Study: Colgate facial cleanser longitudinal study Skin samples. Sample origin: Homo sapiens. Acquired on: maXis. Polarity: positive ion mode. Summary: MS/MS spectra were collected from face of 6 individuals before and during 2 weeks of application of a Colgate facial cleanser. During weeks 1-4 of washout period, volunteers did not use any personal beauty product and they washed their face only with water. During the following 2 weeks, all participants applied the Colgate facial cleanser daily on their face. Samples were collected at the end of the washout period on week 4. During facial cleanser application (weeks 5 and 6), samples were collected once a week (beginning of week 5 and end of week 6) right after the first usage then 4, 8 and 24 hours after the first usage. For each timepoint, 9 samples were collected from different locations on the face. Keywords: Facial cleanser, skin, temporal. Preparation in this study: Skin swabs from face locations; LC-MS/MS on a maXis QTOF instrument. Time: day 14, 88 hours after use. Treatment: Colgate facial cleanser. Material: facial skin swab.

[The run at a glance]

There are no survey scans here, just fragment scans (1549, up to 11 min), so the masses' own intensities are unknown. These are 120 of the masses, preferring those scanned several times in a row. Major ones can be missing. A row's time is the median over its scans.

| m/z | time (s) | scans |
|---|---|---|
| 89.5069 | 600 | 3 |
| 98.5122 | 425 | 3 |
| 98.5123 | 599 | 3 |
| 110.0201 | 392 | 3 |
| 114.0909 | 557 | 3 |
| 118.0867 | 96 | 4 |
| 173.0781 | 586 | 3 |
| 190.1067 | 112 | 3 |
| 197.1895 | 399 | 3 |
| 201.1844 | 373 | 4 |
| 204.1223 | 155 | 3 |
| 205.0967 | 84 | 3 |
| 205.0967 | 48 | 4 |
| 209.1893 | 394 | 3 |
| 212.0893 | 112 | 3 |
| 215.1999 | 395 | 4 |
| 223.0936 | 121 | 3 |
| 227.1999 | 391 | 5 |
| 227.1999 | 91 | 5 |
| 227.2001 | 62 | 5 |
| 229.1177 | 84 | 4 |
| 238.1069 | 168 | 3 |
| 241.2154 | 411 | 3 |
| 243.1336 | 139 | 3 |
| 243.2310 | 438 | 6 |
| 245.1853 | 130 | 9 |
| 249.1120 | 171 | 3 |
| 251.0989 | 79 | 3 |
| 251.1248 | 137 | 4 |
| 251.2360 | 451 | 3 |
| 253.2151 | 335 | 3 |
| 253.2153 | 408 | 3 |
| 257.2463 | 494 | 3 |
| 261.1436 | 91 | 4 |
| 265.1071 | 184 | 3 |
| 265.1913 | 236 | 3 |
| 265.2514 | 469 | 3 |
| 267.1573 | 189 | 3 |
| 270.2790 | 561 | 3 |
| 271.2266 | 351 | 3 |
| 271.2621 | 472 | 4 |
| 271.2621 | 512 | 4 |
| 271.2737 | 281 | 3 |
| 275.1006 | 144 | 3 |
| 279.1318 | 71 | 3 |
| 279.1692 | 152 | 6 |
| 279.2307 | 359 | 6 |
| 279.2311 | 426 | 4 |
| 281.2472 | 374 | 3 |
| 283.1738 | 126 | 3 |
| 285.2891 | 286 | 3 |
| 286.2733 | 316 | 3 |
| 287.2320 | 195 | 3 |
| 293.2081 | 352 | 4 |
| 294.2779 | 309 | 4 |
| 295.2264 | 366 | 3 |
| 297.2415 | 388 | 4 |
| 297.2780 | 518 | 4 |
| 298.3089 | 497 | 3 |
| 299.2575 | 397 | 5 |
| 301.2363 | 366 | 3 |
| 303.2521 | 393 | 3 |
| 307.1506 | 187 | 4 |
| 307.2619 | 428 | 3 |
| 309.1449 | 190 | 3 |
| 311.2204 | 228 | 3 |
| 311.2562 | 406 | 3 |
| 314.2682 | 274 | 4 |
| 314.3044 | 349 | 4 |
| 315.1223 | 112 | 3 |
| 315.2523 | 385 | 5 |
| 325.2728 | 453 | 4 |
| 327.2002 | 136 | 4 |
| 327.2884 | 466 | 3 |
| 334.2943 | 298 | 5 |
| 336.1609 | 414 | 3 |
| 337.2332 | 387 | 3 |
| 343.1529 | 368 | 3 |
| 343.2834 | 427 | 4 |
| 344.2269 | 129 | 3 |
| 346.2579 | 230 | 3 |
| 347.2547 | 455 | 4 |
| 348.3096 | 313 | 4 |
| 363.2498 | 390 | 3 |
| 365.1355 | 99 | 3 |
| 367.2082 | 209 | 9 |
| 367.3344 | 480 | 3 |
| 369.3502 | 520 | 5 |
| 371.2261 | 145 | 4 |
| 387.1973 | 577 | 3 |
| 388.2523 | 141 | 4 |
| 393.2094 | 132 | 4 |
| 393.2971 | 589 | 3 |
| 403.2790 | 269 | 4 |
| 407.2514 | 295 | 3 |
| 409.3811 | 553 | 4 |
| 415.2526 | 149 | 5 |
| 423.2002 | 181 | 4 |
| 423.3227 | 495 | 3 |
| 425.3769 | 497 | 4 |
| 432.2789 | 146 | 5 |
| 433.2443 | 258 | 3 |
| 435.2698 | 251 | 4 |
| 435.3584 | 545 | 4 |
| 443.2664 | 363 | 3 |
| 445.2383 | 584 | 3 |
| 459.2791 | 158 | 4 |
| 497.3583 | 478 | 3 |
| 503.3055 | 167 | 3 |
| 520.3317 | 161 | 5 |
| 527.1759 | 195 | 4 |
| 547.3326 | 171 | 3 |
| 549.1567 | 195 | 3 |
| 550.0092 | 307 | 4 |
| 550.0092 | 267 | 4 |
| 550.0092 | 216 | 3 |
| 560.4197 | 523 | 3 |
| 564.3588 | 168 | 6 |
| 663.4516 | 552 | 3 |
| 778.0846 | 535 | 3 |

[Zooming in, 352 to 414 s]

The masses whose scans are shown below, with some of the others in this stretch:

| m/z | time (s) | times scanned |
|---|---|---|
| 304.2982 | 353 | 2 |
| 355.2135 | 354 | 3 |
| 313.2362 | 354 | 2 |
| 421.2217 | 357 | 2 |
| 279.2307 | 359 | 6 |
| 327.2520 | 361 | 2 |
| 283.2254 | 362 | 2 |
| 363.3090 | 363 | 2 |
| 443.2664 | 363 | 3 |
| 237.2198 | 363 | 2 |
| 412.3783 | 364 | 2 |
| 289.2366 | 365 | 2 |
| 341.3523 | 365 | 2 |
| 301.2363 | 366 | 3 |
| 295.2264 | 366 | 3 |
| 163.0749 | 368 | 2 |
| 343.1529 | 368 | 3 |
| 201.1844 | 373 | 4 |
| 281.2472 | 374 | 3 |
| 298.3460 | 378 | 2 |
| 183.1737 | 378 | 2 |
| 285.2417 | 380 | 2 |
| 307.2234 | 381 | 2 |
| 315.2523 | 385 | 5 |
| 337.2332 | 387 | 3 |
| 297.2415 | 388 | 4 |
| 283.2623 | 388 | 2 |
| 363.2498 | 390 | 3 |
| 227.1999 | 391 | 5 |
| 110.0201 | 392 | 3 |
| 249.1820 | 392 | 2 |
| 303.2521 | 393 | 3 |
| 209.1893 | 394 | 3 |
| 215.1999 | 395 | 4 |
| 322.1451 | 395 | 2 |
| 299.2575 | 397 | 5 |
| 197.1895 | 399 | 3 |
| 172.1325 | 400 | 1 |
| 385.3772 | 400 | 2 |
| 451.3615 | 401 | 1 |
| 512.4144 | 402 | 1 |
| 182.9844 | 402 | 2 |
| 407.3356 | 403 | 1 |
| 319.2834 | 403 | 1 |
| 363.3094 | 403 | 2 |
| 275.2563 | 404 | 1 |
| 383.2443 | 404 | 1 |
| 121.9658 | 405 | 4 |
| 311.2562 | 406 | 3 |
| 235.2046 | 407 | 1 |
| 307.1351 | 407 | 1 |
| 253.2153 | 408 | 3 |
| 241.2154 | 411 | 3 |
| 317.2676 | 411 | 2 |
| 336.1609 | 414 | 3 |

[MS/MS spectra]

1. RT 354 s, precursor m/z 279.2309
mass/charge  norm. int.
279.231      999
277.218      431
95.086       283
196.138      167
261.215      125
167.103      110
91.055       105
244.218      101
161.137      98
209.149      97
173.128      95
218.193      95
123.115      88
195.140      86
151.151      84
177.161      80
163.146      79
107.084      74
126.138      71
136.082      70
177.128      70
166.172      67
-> Tentative composition C18H31O2+. This scan alone may not settle the call.

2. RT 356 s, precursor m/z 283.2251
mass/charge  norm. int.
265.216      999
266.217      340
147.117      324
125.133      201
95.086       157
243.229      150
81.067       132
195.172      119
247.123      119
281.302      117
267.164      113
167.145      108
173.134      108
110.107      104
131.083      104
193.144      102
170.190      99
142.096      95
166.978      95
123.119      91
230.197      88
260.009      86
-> Tentative composition C17H31O3+.

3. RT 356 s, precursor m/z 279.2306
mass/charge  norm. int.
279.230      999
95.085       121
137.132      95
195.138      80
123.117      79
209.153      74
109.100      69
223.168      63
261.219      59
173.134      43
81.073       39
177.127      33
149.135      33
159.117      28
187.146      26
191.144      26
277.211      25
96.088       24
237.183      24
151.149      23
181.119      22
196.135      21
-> Composition C18H31O2+; not identified further. Class: Fatty Acyls.

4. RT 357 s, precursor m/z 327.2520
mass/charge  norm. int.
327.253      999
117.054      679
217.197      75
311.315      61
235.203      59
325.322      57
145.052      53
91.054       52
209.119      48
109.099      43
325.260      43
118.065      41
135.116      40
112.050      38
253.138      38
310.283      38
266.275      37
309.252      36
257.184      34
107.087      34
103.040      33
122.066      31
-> Tentative composition C19H35O4+.

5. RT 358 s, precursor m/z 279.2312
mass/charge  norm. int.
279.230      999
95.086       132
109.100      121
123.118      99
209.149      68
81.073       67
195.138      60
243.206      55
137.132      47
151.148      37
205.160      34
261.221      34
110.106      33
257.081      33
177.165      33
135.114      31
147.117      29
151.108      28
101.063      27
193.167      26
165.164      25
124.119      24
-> Composition C18H31O2+; not identified further. This scan alone may not settle the call.

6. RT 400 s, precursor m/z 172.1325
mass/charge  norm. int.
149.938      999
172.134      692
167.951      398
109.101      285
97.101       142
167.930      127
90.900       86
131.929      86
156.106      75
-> Neutral losses: C2H5NO2 to 97.101. By mass alone: 109.101 C8H13+, 97.101 C7H13+.

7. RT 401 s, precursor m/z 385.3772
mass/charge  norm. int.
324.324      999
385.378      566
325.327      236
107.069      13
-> Ion C23H49N2O2+, likely [M+H]+ of C23H48N2O2; structure open.
Structure candidates for C23H48N2O2 [M+H]+, most likely first: 13% N,N-dimethyl-3-(octadecanoylamino)propan-1-amine oxide, CCCCCCCCCCCCCCCCCC(=O)NCCC[N+](C)(C)[O-]; 5% N-[3-(2-hydroxyethylamino)propyl]octadecanamide, CCCCCCCCCCCCCCCCCC(=O)NCCCNCCO; 4% CC(C)CCCCCCCCCCCCCCC(=O)NCCC[N+](C)(C)[O-]; 78% something else

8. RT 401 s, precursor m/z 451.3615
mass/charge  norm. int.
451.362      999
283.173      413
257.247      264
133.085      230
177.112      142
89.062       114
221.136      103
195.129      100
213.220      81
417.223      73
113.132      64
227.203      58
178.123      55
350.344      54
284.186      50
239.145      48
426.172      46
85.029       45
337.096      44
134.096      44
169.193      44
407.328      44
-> Ion C24H51O7+, likely [M+H]+ of C24H50O7; structure open.

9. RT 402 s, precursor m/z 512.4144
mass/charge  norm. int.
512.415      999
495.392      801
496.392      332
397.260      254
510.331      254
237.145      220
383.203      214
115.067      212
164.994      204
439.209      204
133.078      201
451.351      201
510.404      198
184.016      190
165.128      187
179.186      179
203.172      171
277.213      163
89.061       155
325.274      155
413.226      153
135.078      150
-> Composition C26H58NO8+; not identified further. This scan alone may not settle the call.

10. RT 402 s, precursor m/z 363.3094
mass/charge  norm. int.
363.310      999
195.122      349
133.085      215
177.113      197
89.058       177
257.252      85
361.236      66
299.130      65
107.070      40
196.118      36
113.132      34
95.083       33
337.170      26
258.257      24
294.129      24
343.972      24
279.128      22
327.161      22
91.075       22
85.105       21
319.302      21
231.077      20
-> Tentatively 3,6,9,12-Tetraoxatetracosan-1-ol, CCCCCCCCCCCCOCCOCCOCCOCCO or a related isomer (C20H42O5, [M+H]+). This scan alone may not settle the call.
Structure candidates for C20H42O5 [M+H]+, most likely first: 36% 3,6,9,12-Tetraoxatetracosan-1-ol, CCCCCCCCCCCCOCCOCCOCCOCCO; 4% 2-[2-[2-[2-(3-methylundecoxy)ethoxy]ethoxy]ethoxy]ethanol, CCCCCCCCC(C)CCOCCOCCOCCOCCO; 3% 2-[2-[2-[2-(2-methylundecoxy)ethoxy]ethoxy]ethoxy]ethanol, CCCCCCCCCC(C)COCCOCCOCCOCCO; 57% something else

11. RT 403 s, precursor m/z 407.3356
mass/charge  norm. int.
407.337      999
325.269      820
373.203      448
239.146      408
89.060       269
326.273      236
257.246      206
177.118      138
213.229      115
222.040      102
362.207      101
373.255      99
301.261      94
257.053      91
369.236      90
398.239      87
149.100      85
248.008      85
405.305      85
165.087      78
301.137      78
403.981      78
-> Tentative composition C22H47O6+.

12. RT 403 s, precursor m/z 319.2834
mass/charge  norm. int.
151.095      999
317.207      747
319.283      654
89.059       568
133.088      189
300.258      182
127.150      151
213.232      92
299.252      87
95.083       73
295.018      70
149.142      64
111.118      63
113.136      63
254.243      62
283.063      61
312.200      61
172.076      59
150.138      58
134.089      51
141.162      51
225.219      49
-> Ion C18H39O4+, likely [M+H]+ of C18H38O4; structure open. Class: Organooxygen compounds.
Structure candidates for C18H38O4 [M+H]+, most likely first: 18% Triethylene Glycol Monododecyl Ether, CCCCCCCCCCCCOCCOCCOCCO; 82% something else

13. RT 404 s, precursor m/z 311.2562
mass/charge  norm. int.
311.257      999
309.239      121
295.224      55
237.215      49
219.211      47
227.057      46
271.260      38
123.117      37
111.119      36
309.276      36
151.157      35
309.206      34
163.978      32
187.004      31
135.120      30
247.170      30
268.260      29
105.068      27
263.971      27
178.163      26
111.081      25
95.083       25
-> Composition C19H35O3+; not identified further. This scan alone may not settle the call.

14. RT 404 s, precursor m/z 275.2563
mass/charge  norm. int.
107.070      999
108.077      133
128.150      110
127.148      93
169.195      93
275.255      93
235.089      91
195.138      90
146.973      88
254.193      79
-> Tentatively 2-(2-dodecoxyethoxy)ethanol, CCCCCCCCCCCCOCCOCCO or a related isomer (C16H34O3, [M+H]+). This scan alone may not settle the call.

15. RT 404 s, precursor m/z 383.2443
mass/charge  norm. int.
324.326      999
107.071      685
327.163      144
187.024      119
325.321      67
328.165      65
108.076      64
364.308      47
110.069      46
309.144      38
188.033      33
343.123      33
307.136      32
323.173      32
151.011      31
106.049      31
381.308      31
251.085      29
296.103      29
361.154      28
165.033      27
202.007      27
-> Composition C18H39O6S+; not identified further. This scan alone may not settle the call. Some main peaks are unassigned, so the spectrum may be mixed.

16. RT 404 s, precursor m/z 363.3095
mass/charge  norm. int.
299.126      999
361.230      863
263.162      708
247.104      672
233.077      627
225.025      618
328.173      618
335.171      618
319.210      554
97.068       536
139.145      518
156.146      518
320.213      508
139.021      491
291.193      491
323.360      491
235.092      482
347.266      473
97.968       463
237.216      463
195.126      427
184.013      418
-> Composition C20H43O5+; not identified further. This scan alone may not settle the call. Some main peaks are unassigned, so the spectrum may be mixed.

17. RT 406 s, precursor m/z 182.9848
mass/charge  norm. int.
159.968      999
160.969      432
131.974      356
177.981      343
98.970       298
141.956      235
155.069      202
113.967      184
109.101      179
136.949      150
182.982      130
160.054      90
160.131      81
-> Likely inorganic or metal-containing ion.

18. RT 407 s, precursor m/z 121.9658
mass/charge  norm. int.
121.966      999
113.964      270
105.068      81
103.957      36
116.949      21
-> Likely inorganic or metal-containing ion. This scan alone may not settle the call.

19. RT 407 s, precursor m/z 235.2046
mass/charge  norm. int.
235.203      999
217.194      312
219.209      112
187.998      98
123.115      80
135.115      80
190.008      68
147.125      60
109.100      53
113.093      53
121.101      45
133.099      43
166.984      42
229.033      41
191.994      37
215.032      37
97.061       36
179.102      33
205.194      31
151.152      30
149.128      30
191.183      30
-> Composition C16H27O+; not identified further.

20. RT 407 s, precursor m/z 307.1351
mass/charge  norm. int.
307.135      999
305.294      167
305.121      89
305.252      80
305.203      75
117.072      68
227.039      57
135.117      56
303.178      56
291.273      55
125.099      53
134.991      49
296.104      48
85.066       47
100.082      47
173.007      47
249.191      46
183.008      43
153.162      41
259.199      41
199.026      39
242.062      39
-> By mass alone: 153.162 C11H21+, 135.117 C10H15+.

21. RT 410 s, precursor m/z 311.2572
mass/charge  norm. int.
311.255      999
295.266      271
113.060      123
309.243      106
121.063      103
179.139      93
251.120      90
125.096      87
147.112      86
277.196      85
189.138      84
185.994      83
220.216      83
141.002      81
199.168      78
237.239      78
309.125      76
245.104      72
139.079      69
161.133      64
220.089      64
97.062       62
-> Tentative composition C19H35O3+.

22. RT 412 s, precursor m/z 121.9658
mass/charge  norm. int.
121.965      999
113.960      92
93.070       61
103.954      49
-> Likely inorganic or metal-containing ion. This scan alone may not settle the call.

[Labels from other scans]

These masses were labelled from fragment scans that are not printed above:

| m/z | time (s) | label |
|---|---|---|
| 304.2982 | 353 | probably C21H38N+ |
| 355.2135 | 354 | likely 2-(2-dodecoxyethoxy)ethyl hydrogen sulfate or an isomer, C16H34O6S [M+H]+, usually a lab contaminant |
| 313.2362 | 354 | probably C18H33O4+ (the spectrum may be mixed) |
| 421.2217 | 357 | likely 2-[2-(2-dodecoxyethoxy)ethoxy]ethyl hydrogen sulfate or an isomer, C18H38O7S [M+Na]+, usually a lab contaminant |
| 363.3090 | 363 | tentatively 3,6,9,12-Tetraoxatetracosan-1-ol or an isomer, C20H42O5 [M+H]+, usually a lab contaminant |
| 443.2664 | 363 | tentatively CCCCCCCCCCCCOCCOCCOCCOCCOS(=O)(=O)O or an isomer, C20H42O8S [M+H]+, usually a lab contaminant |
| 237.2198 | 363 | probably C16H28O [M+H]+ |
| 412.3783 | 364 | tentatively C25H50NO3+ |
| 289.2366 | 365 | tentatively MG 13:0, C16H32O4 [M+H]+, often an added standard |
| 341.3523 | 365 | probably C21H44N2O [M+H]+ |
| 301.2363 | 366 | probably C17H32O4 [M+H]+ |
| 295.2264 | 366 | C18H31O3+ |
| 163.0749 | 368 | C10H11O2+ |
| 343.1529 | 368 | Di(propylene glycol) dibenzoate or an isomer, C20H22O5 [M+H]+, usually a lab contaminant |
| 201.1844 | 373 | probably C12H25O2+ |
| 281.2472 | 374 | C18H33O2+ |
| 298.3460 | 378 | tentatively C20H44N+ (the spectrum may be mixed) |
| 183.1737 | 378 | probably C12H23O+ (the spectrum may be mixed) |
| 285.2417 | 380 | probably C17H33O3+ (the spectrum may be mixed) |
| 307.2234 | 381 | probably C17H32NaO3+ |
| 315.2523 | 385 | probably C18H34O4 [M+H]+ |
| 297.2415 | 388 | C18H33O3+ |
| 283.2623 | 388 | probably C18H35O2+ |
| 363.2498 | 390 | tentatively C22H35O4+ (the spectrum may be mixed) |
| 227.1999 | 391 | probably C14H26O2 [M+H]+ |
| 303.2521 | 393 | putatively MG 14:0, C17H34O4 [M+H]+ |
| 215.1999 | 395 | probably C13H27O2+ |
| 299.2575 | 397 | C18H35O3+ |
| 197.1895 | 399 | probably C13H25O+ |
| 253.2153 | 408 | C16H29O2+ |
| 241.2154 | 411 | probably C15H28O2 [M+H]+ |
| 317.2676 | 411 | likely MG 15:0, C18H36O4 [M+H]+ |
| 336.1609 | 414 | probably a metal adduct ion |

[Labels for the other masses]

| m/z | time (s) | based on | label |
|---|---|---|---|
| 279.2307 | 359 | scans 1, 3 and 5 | tentatively C18H31O2+ |
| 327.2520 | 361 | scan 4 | tentatively C19H35O4+ |
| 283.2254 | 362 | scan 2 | tentatively C17H31O3+ |
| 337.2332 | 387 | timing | probably [M+Na]+ of the molecule that gives 315.2523 (C18H34O4) |
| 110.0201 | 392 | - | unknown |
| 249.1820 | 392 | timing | probably [M+Na]+ of the molecule that gives 227.1999 (C14H26O2) |
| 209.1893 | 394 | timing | probably [M+H-H2O]+ of the molecule that gives 227.1999 (C14H26O2) |
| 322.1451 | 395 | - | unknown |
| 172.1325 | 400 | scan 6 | unknown |
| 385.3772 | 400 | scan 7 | probably C23H48N2O2 [M+H]+ |
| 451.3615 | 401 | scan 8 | probably C24H50O7 [M+H]+, in a PEG-type series, so probably a contaminant |
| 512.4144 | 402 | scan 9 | probably C26H58NO8+ |
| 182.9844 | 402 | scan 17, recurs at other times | probably an inorganic or metal-containing ion (perhaps background, or a peak's tail) |
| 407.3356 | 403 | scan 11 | tentatively C22H47O6+, in a PEG-type series, so probably a contaminant |
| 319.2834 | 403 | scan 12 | probably C18H38O4 [M+H]+, in a PEG-type series, so probably a contaminant |
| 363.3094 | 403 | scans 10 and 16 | tentatively 3,6,9,12-Tetraoxatetracosan-1-ol or an isomer, C20H42O5 [M+H]+, usually a lab contaminant |
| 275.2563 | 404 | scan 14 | tentatively 2-(2-dodecoxyethoxy)ethanol or an isomer, C16H34O3 [M+H]+, usually a lab contaminant |
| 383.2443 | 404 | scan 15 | probably C18H39O6S+ (the spectrum may be mixed) |
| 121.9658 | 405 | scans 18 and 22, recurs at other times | probably an inorganic or metal-containing ion (perhaps background, or a peak's tail) |
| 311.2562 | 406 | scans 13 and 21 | probably C19H35O3+ |
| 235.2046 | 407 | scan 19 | probably C16H27O+ |
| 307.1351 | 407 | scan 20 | unknown |

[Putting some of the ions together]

- At 385 s, 2 masses probably come from one molecule, C18H34O4: 315.2523 [M+H]+ and 337.2332 [M+Na]+.
- At 391 s, 3 masses probably come from one molecule, C14H26O2: 227.1999 [M+H]+, 249.1820 [M+Na]+ and 209.1893 [M+H-H2O]+.